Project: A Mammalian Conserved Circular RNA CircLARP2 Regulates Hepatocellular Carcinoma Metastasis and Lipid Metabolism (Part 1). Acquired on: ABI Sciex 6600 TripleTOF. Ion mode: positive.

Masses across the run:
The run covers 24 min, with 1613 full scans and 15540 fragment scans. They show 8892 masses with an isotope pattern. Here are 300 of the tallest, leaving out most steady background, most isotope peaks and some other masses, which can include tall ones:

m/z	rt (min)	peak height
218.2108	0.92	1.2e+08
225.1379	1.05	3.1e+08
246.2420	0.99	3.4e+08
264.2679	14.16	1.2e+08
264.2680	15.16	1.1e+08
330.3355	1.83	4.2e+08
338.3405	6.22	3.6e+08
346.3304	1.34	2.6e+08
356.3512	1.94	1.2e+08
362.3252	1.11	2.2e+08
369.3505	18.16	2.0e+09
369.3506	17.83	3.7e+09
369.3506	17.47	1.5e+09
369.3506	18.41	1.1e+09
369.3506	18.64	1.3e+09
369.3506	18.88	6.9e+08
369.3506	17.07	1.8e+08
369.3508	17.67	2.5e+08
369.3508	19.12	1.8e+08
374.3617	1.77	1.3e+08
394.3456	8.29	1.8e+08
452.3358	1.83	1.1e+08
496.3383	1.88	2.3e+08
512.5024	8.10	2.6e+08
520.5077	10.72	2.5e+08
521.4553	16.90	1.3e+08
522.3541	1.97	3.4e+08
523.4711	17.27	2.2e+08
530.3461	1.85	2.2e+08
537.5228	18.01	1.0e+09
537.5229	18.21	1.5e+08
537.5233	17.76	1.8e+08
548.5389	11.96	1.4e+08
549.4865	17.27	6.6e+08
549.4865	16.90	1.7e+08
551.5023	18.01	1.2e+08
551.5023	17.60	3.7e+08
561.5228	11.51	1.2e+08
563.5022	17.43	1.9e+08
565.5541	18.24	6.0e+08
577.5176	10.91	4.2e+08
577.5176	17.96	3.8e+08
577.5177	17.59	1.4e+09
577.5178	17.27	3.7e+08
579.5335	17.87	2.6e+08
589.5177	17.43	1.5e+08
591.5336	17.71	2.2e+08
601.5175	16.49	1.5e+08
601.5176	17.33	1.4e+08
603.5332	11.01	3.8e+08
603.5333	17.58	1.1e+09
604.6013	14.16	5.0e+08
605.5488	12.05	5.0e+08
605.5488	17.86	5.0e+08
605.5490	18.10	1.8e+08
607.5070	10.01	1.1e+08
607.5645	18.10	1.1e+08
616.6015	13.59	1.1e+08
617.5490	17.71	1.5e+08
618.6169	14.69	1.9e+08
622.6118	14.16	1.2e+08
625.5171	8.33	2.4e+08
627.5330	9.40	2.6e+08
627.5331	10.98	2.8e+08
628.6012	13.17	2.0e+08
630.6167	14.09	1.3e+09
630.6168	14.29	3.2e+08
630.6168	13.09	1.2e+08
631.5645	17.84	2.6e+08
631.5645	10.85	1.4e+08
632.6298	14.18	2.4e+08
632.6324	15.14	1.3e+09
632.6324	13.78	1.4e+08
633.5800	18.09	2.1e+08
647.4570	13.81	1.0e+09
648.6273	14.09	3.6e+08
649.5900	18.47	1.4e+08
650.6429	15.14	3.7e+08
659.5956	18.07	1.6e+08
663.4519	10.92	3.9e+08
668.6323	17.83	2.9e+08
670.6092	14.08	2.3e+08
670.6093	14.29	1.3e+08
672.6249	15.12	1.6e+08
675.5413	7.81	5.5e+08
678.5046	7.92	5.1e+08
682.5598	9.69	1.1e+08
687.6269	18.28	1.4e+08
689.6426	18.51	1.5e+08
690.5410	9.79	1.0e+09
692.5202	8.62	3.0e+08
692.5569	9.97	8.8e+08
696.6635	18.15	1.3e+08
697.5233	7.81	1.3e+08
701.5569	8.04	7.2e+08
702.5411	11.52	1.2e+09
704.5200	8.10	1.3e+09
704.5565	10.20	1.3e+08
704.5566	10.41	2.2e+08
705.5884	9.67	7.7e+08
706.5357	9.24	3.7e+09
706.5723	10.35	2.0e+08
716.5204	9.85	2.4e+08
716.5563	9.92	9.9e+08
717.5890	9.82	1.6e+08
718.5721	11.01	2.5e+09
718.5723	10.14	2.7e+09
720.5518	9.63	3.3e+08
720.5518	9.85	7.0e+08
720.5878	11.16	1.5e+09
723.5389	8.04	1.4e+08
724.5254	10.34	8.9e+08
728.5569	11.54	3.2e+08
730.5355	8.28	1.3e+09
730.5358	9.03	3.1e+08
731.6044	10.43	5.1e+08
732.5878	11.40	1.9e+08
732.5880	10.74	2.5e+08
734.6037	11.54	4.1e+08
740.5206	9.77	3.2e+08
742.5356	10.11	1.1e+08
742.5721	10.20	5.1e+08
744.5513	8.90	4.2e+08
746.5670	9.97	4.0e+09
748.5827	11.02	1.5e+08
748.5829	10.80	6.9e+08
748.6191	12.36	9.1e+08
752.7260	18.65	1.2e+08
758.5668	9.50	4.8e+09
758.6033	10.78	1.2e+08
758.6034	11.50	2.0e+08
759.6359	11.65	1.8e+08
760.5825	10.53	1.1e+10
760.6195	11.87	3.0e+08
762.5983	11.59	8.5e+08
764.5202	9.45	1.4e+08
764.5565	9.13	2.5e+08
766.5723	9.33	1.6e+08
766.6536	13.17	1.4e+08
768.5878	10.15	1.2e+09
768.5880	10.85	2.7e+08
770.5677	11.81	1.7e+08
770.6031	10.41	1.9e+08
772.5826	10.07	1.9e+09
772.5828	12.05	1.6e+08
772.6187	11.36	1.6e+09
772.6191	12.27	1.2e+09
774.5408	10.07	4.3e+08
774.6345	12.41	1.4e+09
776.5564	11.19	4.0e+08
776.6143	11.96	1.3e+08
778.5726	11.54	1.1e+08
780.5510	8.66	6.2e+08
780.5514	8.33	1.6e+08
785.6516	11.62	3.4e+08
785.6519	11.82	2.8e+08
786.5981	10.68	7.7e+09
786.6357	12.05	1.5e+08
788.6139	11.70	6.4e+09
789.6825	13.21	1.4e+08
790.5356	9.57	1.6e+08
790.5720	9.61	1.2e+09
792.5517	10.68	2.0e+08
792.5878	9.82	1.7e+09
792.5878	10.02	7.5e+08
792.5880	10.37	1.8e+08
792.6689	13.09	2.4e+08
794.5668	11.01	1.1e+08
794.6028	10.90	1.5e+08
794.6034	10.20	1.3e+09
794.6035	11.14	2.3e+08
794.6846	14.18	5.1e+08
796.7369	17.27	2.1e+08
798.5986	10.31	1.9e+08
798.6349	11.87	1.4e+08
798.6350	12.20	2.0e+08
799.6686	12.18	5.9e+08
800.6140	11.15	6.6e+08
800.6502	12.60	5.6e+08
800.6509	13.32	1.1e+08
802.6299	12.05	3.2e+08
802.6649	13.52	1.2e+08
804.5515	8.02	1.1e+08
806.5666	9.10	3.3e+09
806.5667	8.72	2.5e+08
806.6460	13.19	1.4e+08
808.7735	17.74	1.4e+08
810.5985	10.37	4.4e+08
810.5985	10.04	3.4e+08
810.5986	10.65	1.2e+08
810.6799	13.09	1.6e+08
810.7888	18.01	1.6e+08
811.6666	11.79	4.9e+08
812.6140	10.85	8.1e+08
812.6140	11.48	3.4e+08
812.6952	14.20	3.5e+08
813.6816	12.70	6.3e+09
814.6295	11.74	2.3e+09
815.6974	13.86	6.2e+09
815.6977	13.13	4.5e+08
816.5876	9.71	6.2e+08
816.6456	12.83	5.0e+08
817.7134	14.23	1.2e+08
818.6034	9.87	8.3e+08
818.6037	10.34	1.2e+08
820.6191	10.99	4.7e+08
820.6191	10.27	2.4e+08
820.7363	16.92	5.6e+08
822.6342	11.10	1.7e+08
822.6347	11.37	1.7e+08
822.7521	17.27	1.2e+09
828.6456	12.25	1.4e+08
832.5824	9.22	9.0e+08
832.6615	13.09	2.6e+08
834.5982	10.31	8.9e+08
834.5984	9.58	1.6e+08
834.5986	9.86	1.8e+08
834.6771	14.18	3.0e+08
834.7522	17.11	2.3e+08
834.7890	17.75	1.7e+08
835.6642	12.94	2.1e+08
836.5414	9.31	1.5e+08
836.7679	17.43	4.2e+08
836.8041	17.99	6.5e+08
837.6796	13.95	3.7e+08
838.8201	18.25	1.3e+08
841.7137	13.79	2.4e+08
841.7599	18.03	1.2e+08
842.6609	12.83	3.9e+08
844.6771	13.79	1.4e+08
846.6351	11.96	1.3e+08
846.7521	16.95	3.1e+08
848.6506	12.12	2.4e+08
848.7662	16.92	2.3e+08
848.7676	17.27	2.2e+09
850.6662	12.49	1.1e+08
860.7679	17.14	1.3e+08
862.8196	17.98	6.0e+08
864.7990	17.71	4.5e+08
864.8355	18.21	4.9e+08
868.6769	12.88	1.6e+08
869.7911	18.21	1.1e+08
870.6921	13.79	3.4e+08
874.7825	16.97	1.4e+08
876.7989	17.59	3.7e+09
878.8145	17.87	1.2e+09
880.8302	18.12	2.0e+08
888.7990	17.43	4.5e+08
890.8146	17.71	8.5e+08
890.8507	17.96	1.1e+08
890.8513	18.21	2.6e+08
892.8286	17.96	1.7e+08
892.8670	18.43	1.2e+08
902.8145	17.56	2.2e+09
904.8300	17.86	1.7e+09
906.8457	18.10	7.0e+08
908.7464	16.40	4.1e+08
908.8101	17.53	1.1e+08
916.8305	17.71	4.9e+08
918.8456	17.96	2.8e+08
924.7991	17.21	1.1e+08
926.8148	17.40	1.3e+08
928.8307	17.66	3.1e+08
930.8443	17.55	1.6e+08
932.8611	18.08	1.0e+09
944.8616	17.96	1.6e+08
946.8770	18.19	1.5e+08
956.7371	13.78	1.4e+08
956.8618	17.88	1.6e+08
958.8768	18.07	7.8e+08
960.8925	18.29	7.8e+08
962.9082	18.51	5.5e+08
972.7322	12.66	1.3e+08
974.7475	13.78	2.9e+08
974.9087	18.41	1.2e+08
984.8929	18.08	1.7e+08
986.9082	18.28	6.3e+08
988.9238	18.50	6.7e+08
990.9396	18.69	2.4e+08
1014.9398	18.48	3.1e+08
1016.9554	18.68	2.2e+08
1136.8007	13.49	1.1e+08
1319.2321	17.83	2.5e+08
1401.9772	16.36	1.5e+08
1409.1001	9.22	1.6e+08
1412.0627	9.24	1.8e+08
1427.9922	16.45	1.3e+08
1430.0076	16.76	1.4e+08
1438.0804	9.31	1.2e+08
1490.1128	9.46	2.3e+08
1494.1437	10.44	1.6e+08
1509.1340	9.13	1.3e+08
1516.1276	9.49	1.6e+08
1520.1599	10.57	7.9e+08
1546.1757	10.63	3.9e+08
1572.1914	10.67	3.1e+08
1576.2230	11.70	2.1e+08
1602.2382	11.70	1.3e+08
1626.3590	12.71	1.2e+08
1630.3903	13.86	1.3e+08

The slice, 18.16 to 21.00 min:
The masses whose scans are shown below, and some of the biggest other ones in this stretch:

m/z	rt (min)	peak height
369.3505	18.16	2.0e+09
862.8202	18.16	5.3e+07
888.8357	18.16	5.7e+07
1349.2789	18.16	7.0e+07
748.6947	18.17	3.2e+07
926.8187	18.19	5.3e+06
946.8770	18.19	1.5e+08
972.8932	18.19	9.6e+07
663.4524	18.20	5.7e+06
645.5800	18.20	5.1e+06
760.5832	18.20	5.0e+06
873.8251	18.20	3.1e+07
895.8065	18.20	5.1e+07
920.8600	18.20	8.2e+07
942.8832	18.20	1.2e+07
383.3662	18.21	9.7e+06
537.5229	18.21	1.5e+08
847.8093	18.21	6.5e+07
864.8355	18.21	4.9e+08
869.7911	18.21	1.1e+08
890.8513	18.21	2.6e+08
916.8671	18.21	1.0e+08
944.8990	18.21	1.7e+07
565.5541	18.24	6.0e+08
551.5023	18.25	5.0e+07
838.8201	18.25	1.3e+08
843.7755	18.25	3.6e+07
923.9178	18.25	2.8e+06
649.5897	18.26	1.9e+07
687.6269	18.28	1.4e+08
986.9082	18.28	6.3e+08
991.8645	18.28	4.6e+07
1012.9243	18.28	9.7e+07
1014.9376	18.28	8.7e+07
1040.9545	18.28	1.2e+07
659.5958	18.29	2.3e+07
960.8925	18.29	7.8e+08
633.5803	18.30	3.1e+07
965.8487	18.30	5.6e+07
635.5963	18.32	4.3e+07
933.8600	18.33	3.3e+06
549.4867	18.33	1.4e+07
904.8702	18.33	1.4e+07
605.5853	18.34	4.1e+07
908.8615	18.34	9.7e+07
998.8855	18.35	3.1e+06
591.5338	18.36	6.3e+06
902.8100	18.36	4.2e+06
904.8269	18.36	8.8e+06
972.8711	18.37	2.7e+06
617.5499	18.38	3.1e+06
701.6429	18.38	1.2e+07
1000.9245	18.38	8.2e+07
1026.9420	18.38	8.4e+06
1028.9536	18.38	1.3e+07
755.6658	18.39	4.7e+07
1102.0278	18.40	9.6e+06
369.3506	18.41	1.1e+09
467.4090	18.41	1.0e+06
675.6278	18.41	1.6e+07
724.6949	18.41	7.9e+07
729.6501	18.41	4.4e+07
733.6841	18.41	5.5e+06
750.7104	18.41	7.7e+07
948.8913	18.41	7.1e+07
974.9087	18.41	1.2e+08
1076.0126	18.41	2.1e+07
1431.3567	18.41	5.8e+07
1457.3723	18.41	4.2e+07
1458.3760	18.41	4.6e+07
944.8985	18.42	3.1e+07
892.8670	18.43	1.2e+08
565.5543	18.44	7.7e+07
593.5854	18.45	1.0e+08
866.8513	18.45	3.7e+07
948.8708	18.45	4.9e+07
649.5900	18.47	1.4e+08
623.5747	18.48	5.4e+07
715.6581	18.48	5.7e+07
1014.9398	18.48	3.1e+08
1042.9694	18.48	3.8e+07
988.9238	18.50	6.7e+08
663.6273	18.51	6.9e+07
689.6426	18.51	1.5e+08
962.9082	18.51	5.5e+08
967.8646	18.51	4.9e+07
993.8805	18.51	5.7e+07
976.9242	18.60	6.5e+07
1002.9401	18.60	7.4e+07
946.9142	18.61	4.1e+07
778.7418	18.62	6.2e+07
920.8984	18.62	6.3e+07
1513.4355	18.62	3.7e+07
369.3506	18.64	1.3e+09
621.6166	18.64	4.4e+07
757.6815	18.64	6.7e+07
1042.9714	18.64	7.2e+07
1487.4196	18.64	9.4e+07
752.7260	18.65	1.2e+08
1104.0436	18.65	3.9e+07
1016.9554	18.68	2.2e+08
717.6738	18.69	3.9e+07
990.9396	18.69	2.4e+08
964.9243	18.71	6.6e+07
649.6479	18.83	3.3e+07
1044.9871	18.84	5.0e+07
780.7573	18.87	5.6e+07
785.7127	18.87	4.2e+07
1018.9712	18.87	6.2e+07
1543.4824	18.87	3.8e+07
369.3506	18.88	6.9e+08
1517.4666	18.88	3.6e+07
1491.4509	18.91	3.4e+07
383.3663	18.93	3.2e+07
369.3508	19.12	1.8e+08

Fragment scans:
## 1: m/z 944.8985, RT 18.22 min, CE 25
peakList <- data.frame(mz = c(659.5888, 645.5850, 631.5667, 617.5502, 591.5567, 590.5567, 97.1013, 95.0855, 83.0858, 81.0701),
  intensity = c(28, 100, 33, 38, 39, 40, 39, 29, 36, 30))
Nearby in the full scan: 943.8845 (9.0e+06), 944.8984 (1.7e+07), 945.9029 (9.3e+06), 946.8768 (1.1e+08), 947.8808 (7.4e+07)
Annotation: The ion is C61H118NO5+. Estimated probability 0.90. Class: Glycerolipids. This scan alone may not settle the call.
Peak assignments: m/z 631.5667 C41H75O4+; m/z 617.5502 C40H73O4+; m/z 97.1013 C7H13+; m/z 95.0855 C7H11+; m/z 83.0858 C6H11+; m/z 81.0701 C6H9+

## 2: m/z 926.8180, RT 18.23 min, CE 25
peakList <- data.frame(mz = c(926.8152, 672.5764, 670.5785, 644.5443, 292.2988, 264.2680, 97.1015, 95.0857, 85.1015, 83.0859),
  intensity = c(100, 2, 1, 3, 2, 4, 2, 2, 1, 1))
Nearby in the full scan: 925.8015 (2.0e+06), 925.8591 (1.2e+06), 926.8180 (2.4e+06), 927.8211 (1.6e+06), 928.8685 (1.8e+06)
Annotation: By mass alone: 97.1015 C7H13+, 95.0857 C7H11+, 85.1015 C6H13+, 83.0859 C6H11+. No confident formula. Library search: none.

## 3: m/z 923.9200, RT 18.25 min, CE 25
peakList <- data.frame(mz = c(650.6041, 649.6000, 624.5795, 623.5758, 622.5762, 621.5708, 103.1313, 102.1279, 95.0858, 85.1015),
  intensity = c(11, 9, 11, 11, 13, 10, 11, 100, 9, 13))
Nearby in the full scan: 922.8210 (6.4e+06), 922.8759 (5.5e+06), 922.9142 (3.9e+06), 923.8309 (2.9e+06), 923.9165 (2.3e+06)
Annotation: By mass alone: 102.1279 C6H16N+, 95.0858 C7H11+, 85.1015 C6H13+. No confident formula. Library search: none. The spectrum may be mixed.

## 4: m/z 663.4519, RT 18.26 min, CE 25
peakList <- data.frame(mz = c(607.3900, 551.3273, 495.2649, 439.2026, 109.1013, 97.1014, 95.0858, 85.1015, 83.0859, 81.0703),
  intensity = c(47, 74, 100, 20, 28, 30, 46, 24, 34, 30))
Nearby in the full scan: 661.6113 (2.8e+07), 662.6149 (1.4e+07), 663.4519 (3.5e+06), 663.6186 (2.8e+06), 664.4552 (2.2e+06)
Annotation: Best ion formula, uncertain: C42H64O4P+. The call may need more than this one scan. Estimated probability 0.75.
Peak assignments: m/z 607.3900 C38H56O4P+ loss of C4H8; m/z 551.3273 C34H48O4P+; m/z 495.2649 C30H40O4P+; m/z 439.2026 C26H32O4P+; m/z 109.1013 C8H13+; m/z 97.1014 C7H13+; m/z 95.0858 C7H11+; m/z 85.1015 C6H13+; m/z 83.0859 C6H11+; m/z 81.0703 C6H9+
Structure candidates for C42H63O4P [M+H]+, most likely first: Tris(2,4-di-tert-butylphenyl)phosphate, CC(C)(C)c1ccc(OP(=O)(Oc2ccc(C(C)(C)C)cc2C(C)(C)C)Oc2ccc(C(C)(C)C)cc2C(C)(C)C)c(C(C)(C)C)c1 (36%); tris(3,5-ditert-butylphenyl) phosphate, CC(C)(C)c1cc(OP(=O)(Oc2cc(C(C)(C)C)cc(C(C)(C)C)c2)Oc2cc(C(C)(C)C)cc(C(C)(C)C)c2)cc(C(C)(C)C)c1 (8%); other (56%)

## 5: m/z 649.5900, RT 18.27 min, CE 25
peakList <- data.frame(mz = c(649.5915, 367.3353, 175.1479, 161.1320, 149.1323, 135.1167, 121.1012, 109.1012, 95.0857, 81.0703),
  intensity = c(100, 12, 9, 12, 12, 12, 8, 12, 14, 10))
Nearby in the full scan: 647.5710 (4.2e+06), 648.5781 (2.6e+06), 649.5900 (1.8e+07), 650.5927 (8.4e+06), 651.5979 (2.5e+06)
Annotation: Best ion formula, uncertain: C45H77O2+. Estimated probability 0.89.
Peak assignments: m/z 649.5915 C45H77O2+ (precursor); m/z 367.3353 C27H43+; m/z 175.1479 C13H19+; m/z 161.1320 C12H17+; m/z 149.1323 C11H17+; m/z 135.1167 C10H15+; m/z 121.1012 C9H13+; m/z 109.1012 C8H13+; m/z 95.0857 C7H11+; m/z 81.0703 C6H9+

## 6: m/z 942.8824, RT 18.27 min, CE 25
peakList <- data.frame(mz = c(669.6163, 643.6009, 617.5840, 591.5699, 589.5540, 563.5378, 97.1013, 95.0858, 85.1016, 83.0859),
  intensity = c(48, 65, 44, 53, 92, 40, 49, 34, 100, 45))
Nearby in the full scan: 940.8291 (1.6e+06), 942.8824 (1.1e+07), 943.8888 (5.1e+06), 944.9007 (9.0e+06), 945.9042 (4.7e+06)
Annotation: C61H116NO5+; most likely C61H112O5 as [M+NH4]+. No structure assigned. Estimated probability 0.77.
Peak assignments: m/z 669.6163 C45H81O3+; m/z 643.6009 C43H79O3+; m/z 591.5699 C39H75O3+; m/z 589.5540 C39H73O3+; m/z 97.1013 C7H13+; m/z 95.0858 C7H11+; m/z 85.1016 C6H13+; m/z 83.0859 C6H11+

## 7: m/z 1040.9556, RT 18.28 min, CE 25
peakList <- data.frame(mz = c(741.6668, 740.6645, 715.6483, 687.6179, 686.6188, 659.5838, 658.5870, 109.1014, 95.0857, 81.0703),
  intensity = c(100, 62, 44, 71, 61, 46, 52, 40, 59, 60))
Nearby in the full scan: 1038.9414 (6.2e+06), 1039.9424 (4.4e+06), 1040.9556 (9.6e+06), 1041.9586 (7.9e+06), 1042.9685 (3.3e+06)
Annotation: Best ion formula, uncertain: C67H126NO6+. Estimated probability 0.86. Class: Glycerolipids.
Peak assignments: m/z 715.6483 C46H85NO4+•; m/z 687.6179 C44H81NO4+•; m/z 686.6188 C45H82O4+•; m/z 659.5838 C42H77NO4+•; m/z 109.1014 C8H13+; m/z 95.0857 C7H11+; m/z 81.0703 C6H9+

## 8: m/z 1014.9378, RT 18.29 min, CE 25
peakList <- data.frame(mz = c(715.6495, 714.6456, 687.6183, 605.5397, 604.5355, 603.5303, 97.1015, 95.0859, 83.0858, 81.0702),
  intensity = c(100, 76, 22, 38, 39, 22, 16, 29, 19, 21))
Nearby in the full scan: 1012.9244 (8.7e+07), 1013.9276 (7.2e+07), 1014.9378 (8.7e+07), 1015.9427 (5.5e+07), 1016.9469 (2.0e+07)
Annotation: By mass alone: 97.1015 C7H13+, 95.0859 C7H11+, 83.0858 C6H11+, 81.0702 C6H9+. No confident formula. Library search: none. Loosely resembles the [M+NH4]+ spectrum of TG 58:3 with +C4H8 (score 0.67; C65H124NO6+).

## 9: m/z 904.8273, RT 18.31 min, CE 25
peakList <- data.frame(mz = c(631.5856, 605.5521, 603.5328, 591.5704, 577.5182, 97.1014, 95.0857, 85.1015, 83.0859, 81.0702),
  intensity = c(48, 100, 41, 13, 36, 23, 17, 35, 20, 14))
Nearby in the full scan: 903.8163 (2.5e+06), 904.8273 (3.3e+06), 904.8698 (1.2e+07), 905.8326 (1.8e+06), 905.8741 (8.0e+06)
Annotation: C57H110NO6+; most likely C57H106O6 as [M+NH4]+. No structure assigned. This scan alone may not settle the call. Estimated probability 0.92. The spectrum may be mixed.
Peak assignments: m/z 631.5856 C38H79O6+; m/z 605.5521 C39H73O4+; m/z 591.5704 C39H75O3+; m/z 577.5182 C37H69O4+; m/z 97.1014 C7H13+; m/z 95.0857 C7H11+; m/z 85.1015 C6H13+; m/z 83.0859 C6H11+; m/z 81.0702 C6H9+

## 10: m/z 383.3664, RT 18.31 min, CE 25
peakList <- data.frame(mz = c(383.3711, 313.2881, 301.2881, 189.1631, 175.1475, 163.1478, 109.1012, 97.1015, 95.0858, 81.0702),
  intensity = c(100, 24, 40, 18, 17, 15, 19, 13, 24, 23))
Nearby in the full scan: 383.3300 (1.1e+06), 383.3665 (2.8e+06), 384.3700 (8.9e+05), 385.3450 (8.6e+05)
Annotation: The ion is C28H47+. Estimated probability 0.95. Class: Steroids and steroid derivatives.
Peak assignments: m/z 383.3711 C28H47+ (precursor); m/z 313.2881 C23H37+ loss of C5H10; m/z 189.1631 C14H21+; m/z 175.1475 C13H19+; m/z 163.1478 C12H19+; m/z 109.1012 C8H13+; m/z 97.1015 C7H13+; m/z 95.0858 C7H11+; m/z 81.0702 C6H9+

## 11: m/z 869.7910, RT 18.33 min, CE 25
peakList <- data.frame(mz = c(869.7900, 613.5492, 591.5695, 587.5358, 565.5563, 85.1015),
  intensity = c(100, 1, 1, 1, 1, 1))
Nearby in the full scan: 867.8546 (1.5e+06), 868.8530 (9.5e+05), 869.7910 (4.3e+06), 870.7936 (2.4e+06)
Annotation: Best ion formula, uncertain: C55H106NaO5+.
Peak assignments: m/z 869.7900 C55H106NaO5+ (precursor); m/z 587.5358 C37H72NaO3+; m/z 565.5563 C37H73O3+; m/z 85.1015 C6H13+

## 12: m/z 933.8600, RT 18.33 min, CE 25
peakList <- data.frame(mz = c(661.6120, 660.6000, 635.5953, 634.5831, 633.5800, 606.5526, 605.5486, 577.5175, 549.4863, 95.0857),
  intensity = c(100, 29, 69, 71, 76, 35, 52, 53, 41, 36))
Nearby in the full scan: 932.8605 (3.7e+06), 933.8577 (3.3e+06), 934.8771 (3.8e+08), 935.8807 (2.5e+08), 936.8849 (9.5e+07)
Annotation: By mass alone: 95.0857 C7H11+. No confident formula. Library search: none.

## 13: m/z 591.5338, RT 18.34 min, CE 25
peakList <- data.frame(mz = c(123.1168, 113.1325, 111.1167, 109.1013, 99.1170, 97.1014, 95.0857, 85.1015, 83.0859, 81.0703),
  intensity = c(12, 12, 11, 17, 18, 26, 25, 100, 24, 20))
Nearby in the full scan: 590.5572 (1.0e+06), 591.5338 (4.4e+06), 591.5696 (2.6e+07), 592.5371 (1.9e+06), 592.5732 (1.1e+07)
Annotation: C38H71O4+; most likely C38H72O5 as [M+H-H2O]+. No structure assigned. Estimated probability 0.89. Class: Glycerolipids. The spectrum may be mixed.
Peak assignments: m/z 123.1168 C9H15+; m/z 113.1325 C8H17+; m/z 111.1167 C8H15+; m/z 109.1013 C8H13+; m/z 99.1170 C7H15+; m/z 97.1014 C7H13+; m/z 95.0857 C7H11+; m/z 85.1015 C6H13+; m/z 83.0859 C6H11+; m/z 81.0703 C6H9+

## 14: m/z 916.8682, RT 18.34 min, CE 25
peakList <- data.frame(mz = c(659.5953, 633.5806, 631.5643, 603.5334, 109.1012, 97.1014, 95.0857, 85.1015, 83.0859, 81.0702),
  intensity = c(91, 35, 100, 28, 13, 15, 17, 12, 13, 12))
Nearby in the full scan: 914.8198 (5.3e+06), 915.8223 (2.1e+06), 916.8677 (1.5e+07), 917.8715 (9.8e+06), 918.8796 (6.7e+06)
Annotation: Best ion formula, uncertain: C59H114NO5+.
Peak assignments: m/z 659.5953 C43H79O4+; m/z 633.5806 C41H77O4+; m/z 631.5643 C41H75O4+; m/z 603.5334 C39H71O4+; m/z 109.1012 C8H13+; m/z 97.1014 C7H13+; m/z 95.0857 C7H11+; m/z 85.1015 C6H13+; m/z 83.0859 C6H11+; m/z 81.0702 C6H9+

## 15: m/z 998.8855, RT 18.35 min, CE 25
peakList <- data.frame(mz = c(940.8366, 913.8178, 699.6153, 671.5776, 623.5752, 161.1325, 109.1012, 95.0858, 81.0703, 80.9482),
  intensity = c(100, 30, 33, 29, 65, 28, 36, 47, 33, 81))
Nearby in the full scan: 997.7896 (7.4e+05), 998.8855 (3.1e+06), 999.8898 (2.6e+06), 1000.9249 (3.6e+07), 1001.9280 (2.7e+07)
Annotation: By mass alone: 161.1325 C12H17+, 109.1012 C8H13+, 95.0858 C7H11+, 81.0703 C6H9+. No confident formula. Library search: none.

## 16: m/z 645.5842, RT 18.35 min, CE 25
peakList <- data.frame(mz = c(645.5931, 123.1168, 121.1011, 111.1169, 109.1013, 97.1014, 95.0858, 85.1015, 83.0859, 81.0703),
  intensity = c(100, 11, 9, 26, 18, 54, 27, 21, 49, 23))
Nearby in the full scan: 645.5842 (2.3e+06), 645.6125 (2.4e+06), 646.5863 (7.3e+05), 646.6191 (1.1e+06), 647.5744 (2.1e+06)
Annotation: By mass alone: 123.1168 C9H15+, 121.1011 C9H13+, 111.1169 C8H15+, 109.1013 C8H13+, 97.1014 C7H13+, 95.0858 C7H11+, 85.1015 C6H13+, 83.0859 C6H11+, 81.0703 C6H9+. No confident formula. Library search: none. The spectrum may be mixed.

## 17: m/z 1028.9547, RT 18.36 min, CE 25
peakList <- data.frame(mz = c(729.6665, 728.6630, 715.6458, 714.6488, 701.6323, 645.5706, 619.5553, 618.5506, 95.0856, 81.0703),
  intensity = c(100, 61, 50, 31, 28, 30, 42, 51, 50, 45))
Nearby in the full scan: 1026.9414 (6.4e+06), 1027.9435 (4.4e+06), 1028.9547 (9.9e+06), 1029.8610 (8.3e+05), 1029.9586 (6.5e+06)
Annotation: Best ion formula, uncertain: C66H126NO6+. Estimated probability 0.80.
Peak assignments: m/z 715.6458 C46H85NO4+•; m/z 701.6323 C45H83NO4+•; m/z 645.5706 C41H75NO4+•; m/z 619.5553 C39H73NO4+•; m/z 95.0856 C7H11+; m/z 81.0703 C6H9+

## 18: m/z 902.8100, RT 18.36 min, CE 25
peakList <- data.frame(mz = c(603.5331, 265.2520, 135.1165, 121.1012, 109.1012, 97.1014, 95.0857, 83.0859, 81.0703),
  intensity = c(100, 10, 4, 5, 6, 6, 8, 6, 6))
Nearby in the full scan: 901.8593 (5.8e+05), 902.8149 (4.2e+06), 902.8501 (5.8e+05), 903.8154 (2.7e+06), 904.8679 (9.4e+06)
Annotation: By mass alone: 121.1012 C9H13+, 109.1012 C8H13+, 97.1014 C7H13+, 95.0857 C7H11+, 83.0859 C6H11+, 81.0703 C6H9+. No confident formula. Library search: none.

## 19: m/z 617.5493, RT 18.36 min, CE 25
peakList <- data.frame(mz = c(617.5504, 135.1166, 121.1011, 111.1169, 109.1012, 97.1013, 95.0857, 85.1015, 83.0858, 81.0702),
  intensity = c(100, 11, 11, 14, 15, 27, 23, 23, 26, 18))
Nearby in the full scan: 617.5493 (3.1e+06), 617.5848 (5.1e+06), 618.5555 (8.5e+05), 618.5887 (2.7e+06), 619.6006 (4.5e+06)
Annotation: Best ion formula, uncertain: C40H73O4+. The spectrum may be mixed.
Peak assignments: m/z 617.5504 C40H73O4+ (precursor); m/z 135.1166 C10H15+; m/z 121.1011 C9H13+; m/z 111.1169 C8H15+; m/z 109.1012 C8H13+; m/z 97.1013 C7H13+; m/z 95.0857 C7H11+; m/z 85.1015 C6H13+; m/z 83.0858 C6H11+; m/z 81.0702 C6H9+

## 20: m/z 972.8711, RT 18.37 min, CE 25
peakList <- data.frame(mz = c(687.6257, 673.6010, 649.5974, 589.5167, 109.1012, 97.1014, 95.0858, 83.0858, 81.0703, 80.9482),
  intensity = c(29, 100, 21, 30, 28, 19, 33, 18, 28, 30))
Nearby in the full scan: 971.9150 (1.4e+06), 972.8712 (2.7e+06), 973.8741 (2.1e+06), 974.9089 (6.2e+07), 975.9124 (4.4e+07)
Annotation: By mass alone: 109.1012 C8H13+, 97.1014 C7H13+, 95.0858 C7H11+, 83.0858 C6H11+, 81.0703 C6H9+. No confident formula. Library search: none.

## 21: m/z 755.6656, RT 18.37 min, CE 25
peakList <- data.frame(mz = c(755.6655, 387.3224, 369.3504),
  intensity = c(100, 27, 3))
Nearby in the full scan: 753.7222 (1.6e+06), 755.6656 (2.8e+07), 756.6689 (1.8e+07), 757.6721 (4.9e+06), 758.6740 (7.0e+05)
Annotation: Tentatively the lipid CE 24:2 (C51H88O2, [M+Na]+). Estimated probability 0.79.
Peak assignments: m/z 755.6655 C51H88NaO2+ (precursor); m/z 387.3224 C24H44NaO2+

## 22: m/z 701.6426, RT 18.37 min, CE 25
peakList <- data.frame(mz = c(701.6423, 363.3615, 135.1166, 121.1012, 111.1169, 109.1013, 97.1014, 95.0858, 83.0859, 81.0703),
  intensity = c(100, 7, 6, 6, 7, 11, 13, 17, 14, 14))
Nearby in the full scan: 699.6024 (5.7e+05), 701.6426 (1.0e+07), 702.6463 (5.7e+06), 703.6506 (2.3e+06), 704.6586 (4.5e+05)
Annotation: Best ion formula, uncertain: C46H85O4+. Estimated probability 0.86.
Peak assignments: m/z 701.6423 C46H85O4+ (precursor); m/z 363.3615 C25H47O+; m/z 135.1166 C10H15+; m/z 121.1012 C9H13+; m/z 111.1169 C8H15+; m/z 109.1013 C8H13+; m/z 97.1014 C7H13+; m/z 95.0858 C7H11+; m/z 83.0859 C6H11+; m/z 81.0703 C6H9+

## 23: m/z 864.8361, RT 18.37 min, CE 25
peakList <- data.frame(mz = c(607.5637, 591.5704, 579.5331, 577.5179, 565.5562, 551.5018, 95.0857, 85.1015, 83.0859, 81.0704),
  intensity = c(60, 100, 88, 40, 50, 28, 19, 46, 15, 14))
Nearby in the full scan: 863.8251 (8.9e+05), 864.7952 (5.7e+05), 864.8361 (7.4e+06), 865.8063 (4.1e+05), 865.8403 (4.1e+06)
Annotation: Appears at about the same time as scan 11, and the two masses fit one molecule, C55H106O5, as [M+Na]+ there and [M+NH4]+ here. That would make the ion C55H110NO5+.
Peak assignments: m/z 591.5704 C39H75O3+; m/z 579.5331 C37H71O4+; m/z 565.5562 C37H73O3+; m/z 551.5018 C35H67O4+; m/z 95.0857 C7H11+; m/z 85.1015 C6H13+; m/z 83.0859 C6H11+; m/z 81.0704 C6H9+

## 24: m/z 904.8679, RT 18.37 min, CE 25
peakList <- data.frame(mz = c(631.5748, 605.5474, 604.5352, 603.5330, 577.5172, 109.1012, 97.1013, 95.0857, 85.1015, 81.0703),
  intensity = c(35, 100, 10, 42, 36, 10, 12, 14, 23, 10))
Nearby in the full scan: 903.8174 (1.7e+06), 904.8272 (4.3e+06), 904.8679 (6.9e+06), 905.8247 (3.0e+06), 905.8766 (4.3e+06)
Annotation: Best ion formula, uncertain: C58H114NO5+. Another ion of the same compound would help confirm this.

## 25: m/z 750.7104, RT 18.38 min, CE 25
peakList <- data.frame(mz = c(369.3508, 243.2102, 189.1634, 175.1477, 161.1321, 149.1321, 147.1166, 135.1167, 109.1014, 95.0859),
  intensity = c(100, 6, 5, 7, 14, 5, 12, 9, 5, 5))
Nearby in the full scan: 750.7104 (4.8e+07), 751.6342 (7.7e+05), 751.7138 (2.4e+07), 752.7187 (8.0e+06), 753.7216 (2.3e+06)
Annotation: Comes out with scan 21, and the two masses fit one molecule, C51H88O2, as [M+Na]+ there and [M+NH4]+ here. Level 3: CE 24:2 | C51H88O2 | [M+NH4]+.
Peak assignments: m/z 369.3508 C27H45+; m/z 243.2102 C18H27+; m/z 189.1634 C14H21+; m/z 175.1477 C13H19+; m/z 161.1321 C12H17+; m/z 149.1321 C11H17+; m/z 147.1166 C11H15+; m/z 135.1167 C10H15+; m/z 109.1014 C8H13+; m/z 95.0859 C7H11+

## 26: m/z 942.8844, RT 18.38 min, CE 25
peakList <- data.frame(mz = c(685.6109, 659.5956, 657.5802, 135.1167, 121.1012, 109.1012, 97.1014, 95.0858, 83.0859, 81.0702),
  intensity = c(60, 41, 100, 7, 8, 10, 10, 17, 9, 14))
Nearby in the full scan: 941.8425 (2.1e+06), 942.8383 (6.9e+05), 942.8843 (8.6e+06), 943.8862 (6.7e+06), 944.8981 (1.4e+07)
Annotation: C61H116NO5+; most likely C61H112O5 as [M+NH4]+. No structure assigned. Estimated probability 0.82. Class: Glycerolipids. This scan alone may not settle the call.
Peak assignments: m/z 685.6109 C45H81O4+; m/z 659.5956 C43H79O4+; m/z 657.5802 C43H77O4+; m/z 135.1167 C10H15+; m/z 121.1012 C9H13+; m/z 109.1012 C8H13+; m/z 97.1014 C7H13+; m/z 95.0858 C7H11+; m/z 83.0859 C6H11+; m/z 81.0702 C6H9+

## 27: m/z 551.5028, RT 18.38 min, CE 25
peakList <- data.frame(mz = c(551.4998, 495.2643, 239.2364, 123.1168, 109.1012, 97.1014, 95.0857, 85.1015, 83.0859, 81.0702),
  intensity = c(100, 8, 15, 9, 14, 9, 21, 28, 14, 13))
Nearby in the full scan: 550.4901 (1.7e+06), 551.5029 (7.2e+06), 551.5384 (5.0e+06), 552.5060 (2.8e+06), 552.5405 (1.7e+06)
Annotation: Candidate ion formulas, none certain: C35H67O4+, score 0.85. Assuming C35H67O4+: assigned ions: 239.2364 C16H31O+, 123.1168 C9H15+, 109.1012 C8H13+, 97.1014 C7H13+, 95.0857 C7H11+, 85.1015 C6H13+, 83.0859 C6H11+, 81.0702 C6H9+. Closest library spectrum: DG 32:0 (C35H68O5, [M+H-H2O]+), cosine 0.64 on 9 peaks; too weak to name it. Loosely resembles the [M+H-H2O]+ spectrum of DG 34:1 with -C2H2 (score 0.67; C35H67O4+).

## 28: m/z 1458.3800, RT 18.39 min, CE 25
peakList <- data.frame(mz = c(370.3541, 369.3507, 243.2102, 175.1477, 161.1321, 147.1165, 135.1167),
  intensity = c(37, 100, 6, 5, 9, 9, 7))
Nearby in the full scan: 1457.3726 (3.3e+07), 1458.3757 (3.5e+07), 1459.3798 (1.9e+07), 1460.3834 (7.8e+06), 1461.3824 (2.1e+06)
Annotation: By mass alone: 161.1321 C12H17+, 147.1165 C11H15+, 135.1167 C10H15+. No confident formula. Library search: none.

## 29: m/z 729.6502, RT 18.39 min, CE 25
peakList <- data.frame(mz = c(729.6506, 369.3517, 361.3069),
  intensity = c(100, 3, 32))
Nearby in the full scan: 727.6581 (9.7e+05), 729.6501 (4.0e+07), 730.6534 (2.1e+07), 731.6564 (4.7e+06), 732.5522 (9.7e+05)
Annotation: Tentatively the lipid CE 22:1 (C49H86O2, [M+Na]+). Estimated probability 0.68.
Peak assignments: m/z 729.6506 C49H86NaO2+ (precursor); m/z 369.3517 C27H45+; m/z 361.3069 C22H42NaO2+

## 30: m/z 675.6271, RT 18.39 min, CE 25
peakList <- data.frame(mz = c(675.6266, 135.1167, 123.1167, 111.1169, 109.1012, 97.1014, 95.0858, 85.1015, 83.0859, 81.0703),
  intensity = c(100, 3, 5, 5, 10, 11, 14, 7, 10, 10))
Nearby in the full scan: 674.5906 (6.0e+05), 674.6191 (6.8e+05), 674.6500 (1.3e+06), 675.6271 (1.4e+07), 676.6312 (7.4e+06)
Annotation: Best ion formula, uncertain: C44H83O4+. Estimated probability 0.73.
Peak assignments: m/z 675.6266 C44H83O4+ (precursor); m/z 135.1167 C10H15+; m/z 123.1167 C9H15+; m/z 111.1169 C8H15+; m/z 109.1012 C8H13+; m/z 97.1014 C7H13+; m/z 95.0858 C7H11+; m/z 85.1015 C6H13+; m/z 83.0859 C6H11+; m/z 81.0703 C6H9+

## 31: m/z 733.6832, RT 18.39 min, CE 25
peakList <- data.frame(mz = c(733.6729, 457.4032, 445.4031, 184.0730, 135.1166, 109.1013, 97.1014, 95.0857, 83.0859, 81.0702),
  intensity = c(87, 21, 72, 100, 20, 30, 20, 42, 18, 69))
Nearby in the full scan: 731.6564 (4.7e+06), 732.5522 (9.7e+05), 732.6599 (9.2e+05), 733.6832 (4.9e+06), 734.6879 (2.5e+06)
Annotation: Comes out with scan 25, and together they fit one molecule, C51H88O2, as [M+NH4]+ there and [M+H]+ here. From this scan alone: By mass alone: 135.1166 C10H15+, 109.1013 C8H13+, 97.1014 C7H13+, 95.0857 C7H11+, 83.0859 C6H11+, 81.0702 C6H9+. No confident formula. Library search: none.

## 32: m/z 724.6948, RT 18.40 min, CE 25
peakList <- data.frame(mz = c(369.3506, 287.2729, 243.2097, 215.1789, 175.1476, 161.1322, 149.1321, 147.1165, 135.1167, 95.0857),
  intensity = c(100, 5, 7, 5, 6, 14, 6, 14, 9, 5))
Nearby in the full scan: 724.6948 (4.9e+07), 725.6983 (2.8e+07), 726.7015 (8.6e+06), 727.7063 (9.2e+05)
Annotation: Appears at about the same time as scan 29, and together they fit one molecule, C49H86O2, as [M+Na]+ there and [M+NH4]+ here. Level 3: CE 22:1 | C49H86O2 | [M+NH4]+.
Peak assignments: m/z 369.3506 C27H45+; m/z 287.2729 C21H35+; m/z 215.1789 C16H23+; m/z 175.1476 C13H19+; m/z 161.1322 C12H17+; m/z 149.1321 C11H17+; m/z 147.1165 C11H15+; m/z 135.1167 C10H15+; m/z 95.0857 C7H11+

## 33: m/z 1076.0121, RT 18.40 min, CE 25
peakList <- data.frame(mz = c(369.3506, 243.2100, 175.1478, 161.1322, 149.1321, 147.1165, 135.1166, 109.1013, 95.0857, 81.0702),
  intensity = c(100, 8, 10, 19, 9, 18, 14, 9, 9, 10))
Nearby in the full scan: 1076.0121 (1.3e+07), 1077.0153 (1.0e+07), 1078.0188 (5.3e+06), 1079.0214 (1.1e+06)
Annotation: By mass alone: 161.1322 C12H17+, 149.1321 C11H17+, 147.1165 C11H15+, 135.1166 C10H15+, 109.1013 C8H13+, 95.0857 C7H11+, 81.0702 C6H9+. No confident formula. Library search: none.

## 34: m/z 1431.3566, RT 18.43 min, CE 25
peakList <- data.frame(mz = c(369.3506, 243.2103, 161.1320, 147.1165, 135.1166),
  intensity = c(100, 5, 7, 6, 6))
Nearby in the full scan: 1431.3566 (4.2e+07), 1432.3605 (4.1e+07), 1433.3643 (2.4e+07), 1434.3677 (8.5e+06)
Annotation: Appears at about the same time as scan 32, and together they fit one molecule, C49H86O2, as [M+NH4]+ there and [2M+NH4]+ here. Tentatively the lipid CE 22:1 (C49H86O2, [2M+NH4]+). Another ion of the same compound would help confirm this. Estimated probability 0.64.
Peak assignments: m/z 369.3506 C27H45+; m/z 243.2103 C18H27+; m/z 161.1320 C12H17+; m/z 147.1165 C11H15+; m/z 135.1166 C10H15+

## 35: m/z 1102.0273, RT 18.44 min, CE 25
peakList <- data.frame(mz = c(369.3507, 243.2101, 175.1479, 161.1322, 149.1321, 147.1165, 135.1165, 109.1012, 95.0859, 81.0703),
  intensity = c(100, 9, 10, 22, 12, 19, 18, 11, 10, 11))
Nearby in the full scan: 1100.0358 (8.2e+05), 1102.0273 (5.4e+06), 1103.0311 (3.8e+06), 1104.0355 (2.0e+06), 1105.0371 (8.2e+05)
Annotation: By mass alone: 161.1322 C12H17+, 149.1321 C11H17+, 147.1165 C11H15+, 135.1165 C10H15+, 109.1012 C8H13+, 95.0859 C7H11+, 81.0703 C6H9+. No confident formula. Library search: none.

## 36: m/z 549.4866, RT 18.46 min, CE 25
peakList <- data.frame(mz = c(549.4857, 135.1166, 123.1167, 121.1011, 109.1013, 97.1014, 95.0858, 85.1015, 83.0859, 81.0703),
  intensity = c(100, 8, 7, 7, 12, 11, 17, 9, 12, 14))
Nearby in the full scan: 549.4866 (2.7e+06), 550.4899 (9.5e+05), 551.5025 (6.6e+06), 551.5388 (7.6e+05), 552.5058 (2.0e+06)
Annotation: The ion is C35H65O4+. Estimated probability 1.00. Class: Glycerolipids.
Peak assignments: m/z 549.4857 C35H65O4+ (precursor); m/z 135.1166 C10H15+; m/z 123.1167 C9H15+; m/z 121.1011 C9H13+; m/z 109.1013 C8H13+; m/z 97.1014 C7H13+; m/z 95.0858 C7H11+; m/z 85.1015 C6H13+; m/z 83.0859 C6H11+; m/z 81.0703 C6H9+

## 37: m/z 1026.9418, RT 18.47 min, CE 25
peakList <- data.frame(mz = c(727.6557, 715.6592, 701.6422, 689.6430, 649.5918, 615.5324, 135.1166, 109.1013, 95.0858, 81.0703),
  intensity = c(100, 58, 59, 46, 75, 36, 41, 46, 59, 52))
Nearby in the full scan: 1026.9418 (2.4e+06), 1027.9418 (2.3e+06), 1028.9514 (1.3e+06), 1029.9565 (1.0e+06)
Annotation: Best ion formula, uncertain: C66H124NO6+. Estimated probability 0.54.
Peak assignments: m/z 715.6592 C47H87O4+; m/z 701.6422 C46H85O4+; m/z 689.6430 C45H85O4+; m/z 135.1166 C10H15+; m/z 109.1013 C8H13+; m/z 95.0858 C7H11+; m/z 81.0703 C6H9+

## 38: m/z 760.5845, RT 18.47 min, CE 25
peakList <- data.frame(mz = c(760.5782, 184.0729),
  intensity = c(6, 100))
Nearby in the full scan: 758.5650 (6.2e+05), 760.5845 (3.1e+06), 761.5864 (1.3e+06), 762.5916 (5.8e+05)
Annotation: C42H83NO8P+; most likely C42H82NO8P as [M+H]+. No structure assigned. Estimated probability 0.94. Class: Glycerophospholipids.
Peak assignments: m/z 760.5782 C42H83NO8P+ (precursor); m/z 184.0729 C5H15NO4P+

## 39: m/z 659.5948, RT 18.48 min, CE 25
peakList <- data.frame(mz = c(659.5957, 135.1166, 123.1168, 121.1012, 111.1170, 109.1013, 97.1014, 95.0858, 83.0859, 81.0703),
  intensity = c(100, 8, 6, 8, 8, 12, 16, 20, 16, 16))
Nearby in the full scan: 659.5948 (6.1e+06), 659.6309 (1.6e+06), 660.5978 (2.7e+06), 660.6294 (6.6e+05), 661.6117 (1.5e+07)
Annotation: The ion is C43H79O4+. Estimated probability 0.99. Class: Glycerolipids.
Peak assignments: m/z 659.5957 C43H79O4+ (precursor); m/z 135.1166 C10H15+; m/z 123.1168 C9H15+; m/z 121.1012 C9H13+; m/z 111.1170 C8H15+; m/z 109.1013 C8H13+; m/z 97.1014 C7H13+; m/z 95.0858 C7H11+; m/z 83.0859 C6H11+; m/z 81.0703 C6H9+

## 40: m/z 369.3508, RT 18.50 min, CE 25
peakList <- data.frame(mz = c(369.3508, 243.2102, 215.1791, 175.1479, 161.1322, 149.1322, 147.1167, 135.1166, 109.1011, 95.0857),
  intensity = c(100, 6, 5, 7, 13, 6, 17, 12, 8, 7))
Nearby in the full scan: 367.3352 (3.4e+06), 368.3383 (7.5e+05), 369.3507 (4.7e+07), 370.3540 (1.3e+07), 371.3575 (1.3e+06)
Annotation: The ion is C27H45+. May be an in-source fragment. Estimated probability 1.00.
Peak assignments: m/z 369.3508 C27H45+ (precursor); m/z 243.2102 C18H27+; m/z 215.1791 C16H23+; m/z 175.1479 C13H19+; m/z 161.1322 C12H17+; m/z 149.1322 C11H17+; m/z 147.1167 C11H15+; m/z 135.1166 C10H15+; m/z 109.1011 C8H13+; m/z 95.0857 C7H11+

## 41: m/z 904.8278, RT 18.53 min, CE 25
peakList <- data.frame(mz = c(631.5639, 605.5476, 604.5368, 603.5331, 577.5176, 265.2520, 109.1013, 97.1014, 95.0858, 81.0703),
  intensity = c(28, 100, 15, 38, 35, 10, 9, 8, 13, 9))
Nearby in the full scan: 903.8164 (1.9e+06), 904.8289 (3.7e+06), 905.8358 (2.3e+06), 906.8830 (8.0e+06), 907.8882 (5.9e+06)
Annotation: Lipid: TG 54:2 (C57H106O6, [M+NH4]+). Sum composition; the individual chains are not resolved.
Peak assignments: m/z 603.5331 C39H71O4+; m/z 577.5176 C37H69O4+; m/z 265.2520 C18H33O+; m/z 109.1013 C8H13+; m/z 97.1014 C7H13+; m/z 95.0858 C7H11+; m/z 81.0703 C6H9+

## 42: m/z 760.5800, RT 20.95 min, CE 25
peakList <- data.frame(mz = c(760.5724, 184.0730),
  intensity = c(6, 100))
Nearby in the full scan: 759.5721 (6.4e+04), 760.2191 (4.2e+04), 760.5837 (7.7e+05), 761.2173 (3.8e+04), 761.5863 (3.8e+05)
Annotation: C42H83NO8P+; most likely C42H82NO8P as [M+H]+. No structure assigned. Estimated probability 0.83. Class: Glycerophospholipids. This scan alone may not settle the call.
Peak assignments: m/z 184.0730 C5H15NO4P+

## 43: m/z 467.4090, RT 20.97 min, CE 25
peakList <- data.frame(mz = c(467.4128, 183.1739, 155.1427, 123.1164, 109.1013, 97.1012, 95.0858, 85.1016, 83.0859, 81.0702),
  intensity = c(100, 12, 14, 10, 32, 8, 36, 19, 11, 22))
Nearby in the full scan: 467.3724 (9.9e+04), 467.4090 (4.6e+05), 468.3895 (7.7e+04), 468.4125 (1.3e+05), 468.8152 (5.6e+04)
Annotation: Candidate ion formulas, none certain: C29H55O4+, score 0.86. Assuming C29H55O4+: assigned product ions: 183.1739 C12H23O+, 155.1427 C10H19O+, 123.1164 C9H15+, 109.1013 C8H13+, 97.1012 C7H13+, 95.0858 C7H11+, 85.1016 C6H13+, 83.0859 C6H11+, 81.0702 C6H9+. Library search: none.

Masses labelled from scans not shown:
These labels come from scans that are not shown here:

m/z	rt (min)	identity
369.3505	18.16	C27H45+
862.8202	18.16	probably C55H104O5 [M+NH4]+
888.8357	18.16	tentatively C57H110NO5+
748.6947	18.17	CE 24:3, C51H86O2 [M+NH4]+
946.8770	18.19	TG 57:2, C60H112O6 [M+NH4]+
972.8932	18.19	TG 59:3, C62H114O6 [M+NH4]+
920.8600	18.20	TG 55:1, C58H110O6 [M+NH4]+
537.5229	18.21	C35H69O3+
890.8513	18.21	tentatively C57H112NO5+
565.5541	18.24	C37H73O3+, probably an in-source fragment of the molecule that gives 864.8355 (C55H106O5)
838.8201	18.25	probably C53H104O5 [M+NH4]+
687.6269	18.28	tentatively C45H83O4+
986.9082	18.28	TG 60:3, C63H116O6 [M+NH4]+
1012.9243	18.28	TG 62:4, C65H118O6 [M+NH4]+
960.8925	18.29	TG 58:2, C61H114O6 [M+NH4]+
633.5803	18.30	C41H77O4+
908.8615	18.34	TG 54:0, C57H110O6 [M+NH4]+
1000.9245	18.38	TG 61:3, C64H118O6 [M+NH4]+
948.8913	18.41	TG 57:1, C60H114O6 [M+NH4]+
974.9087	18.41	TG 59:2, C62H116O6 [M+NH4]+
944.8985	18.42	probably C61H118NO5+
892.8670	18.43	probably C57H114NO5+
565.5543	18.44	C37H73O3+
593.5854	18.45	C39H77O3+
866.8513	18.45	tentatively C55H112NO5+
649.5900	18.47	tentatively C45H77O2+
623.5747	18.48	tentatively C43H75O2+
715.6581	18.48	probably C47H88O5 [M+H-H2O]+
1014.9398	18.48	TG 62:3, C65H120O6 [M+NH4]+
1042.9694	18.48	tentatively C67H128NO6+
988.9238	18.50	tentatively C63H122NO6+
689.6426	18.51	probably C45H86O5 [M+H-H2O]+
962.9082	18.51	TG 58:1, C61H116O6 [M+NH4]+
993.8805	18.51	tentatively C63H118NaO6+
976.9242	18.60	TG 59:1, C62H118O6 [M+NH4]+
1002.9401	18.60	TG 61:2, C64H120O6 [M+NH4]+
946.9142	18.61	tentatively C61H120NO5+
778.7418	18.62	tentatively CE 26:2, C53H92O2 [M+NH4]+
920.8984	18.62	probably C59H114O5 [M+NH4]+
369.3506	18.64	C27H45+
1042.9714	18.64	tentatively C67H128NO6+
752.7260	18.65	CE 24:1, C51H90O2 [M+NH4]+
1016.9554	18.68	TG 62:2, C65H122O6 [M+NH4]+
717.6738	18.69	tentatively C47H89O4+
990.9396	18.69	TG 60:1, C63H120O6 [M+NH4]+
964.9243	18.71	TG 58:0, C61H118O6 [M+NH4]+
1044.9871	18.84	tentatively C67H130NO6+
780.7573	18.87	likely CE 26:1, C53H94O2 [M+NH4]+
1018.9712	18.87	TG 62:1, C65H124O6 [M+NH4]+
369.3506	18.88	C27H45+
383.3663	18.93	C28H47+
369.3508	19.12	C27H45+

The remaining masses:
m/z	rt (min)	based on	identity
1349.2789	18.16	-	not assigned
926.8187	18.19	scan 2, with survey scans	probably an isotope peak of 925.8152
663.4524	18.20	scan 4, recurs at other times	tentatively C42H64O4P+ (perhaps background, or a peak's tail)
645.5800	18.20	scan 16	not assigned
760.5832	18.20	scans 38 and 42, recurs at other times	probably C42H82NO8P [M+H]+ (perhaps background, or a peak's tail)
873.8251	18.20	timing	probably [M+H]+ of the molecule that gives 890.8513 (tentatively C57H108O5)
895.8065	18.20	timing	probably [M+Na]+ of the molecule that gives 890.8513 (tentatively C57H108O5)
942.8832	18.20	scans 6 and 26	probably C61H112O5 [M+NH4]+
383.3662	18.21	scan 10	C28H47+
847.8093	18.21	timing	probably [M+H]+ of the molecule that gives 864.8355 (C55H106O5)
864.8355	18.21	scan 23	probably C55H106O5 [M+NH4]+
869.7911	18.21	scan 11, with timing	probably [M+Na]+ of the molecule that gives 864.8355 (C55H106O5)
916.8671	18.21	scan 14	tentatively C59H114NO5+
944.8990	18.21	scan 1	probably C61H118NO5+
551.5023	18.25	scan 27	not assigned
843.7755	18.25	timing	probably [M+Na]+ of the molecule that gives 838.8201 (C53H104O5)
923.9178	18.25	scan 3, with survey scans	probably an isotope peak of 922.9134
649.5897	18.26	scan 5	tentatively C45H77O2+
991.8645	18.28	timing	probably [M+Na]+ of the molecule that gives 986.9082 (TG 60:3)
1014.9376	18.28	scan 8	not assigned
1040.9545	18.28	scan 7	tentatively C67H126NO6+
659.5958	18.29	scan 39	C43H79O4+
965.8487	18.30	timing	probably [M+Na]+ of the molecule that gives 960.8925 (TG 58:2)
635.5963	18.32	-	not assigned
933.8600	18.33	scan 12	not assigned
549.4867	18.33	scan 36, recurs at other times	C35H65O4+ (perhaps background, or a peak's tail)
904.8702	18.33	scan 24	tentatively C58H114NO5+
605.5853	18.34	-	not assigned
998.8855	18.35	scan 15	not assigned
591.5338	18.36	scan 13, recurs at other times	probably C38H72O5 [M+H-H2O]+ (the spectrum may be mixed) (perhaps background, or a peak's tail)
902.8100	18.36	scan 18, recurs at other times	not assigned (perhaps background, or a peak's tail)
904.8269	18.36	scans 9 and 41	TG 54:2, C57H106O6 [M+NH4]+
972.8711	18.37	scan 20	not assigned
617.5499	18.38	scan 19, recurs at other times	tentatively C40H73O4+ (the spectrum may be mixed) (perhaps background, or a peak's tail)
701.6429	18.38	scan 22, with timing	C46H85O4+, probably an in-source fragment of the molecule that gives 1026.9420 (tentatively C66H124NO6+)
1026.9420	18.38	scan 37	tentatively C66H124NO6+
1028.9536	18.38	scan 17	tentatively C66H126NO6+
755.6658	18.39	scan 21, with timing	probably [M+Na]+ of the molecule that gives 750.7104 (CE 24:2)
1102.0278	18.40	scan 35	not assigned
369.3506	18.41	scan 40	C27H45+
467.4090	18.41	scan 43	not assigned
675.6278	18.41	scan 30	tentatively C44H83O4+
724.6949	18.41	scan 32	CE 22:1, C49H86O2 [M+NH4]+
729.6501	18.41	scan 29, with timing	probably [M+Na]+ of the molecule that gives 724.6949 (CE 22:1)
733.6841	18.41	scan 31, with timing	probably [M+H]+ of the molecule that gives 750.7104 (CE 24:2)
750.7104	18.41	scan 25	CE 24:2, C51H88O2 [M+NH4]+
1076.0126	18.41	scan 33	not assigned
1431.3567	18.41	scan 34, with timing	probably [2M+NH4]+ of the molecule that gives 724.6949 (CE 22:1)
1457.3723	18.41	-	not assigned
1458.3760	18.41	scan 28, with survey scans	probably an isotope peak of 1457.3723
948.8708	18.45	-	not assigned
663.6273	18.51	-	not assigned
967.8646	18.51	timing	probably [M+Na]+ of the molecule that gives 962.9082 (TG 58:1)
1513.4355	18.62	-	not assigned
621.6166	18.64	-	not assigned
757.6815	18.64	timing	probably [M+Na]+ of the molecule that gives 752.7260 (CE 24:1)
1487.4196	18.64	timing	probably [2M+NH4]+ of the molecule that gives 752.7260 (CE 24:1)
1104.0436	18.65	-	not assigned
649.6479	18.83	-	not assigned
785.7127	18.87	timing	probably [M+Na]+ of the molecule that gives 780.7573 (likely CE 26:1)
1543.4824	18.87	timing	probably [2M+NH4]+ of the molecule that gives 780.7573 (likely CE 26:1)
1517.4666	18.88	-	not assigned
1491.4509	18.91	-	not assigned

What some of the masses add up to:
- At 18.21 min, 4 masses probably come from one molecule, C55H106O5: 864.8355 [M+NH4]+, 847.8093 [M+H]+, 869.7911 [M+Na]+ and 565.5541 fragment.
- At 18.21 min, 3 masses probably come from one molecule, C57H108O5: 890.8513 [M+NH4]+, 873.8251 [M+H]+ and 895.8065 [M+Na]+.
- At 18.25 min, 2 masses probably come from one molecule, C53H104O5: 838.8201 [M+NH4]+ and 843.7755 [M+Na]+.
- At 18.28 min, 2 masses probably come from one molecule, TG 60:3 (C63H116O6): 986.9082 [M+NH4]+ and 991.8645 [M+Na]+.
- At 18.29 min, 2 masses probably come from one molecule, TG 58:2 (C61H114O6): 960.8925 [M+NH4]+ and 965.8487 [M+Na]+.
- At 18.41 min, 3 masses probably come from one molecule, CE 22:1 (C49H86O2): 724.6949 [M+NH4]+, 729.6501 [M+Na]+ and 1431.3567 [2M+NH4]+.
- At 18.41 min, 3 masses probably come from one molecule, CE 24:2 (C51H88O2): 750.7104 [M+NH4]+, 733.6841 [M+H]+ and 755.6658 [M+Na]+.
- At 18.51 min, 2 masses probably come from one molecule, TG 58:1 (C61H116O6): 962.9082 [M+NH4]+ and 967.8646 [M+Na]+.
- At 18.65 min, 3 masses probably come from one molecule, CE 24:1 (C51H90O2): 752.7260 [M+NH4]+, 757.6815 [M+Na]+ and 1487.4196 [2M+NH4]+.
- At 18.87 min, 3 masses probably come from one molecule, likely CE 26:1 (C53H94O2): 780.7573 [M+NH4]+, 785.7127 [M+Na]+ and 1543.4824 [2M+NH4]+.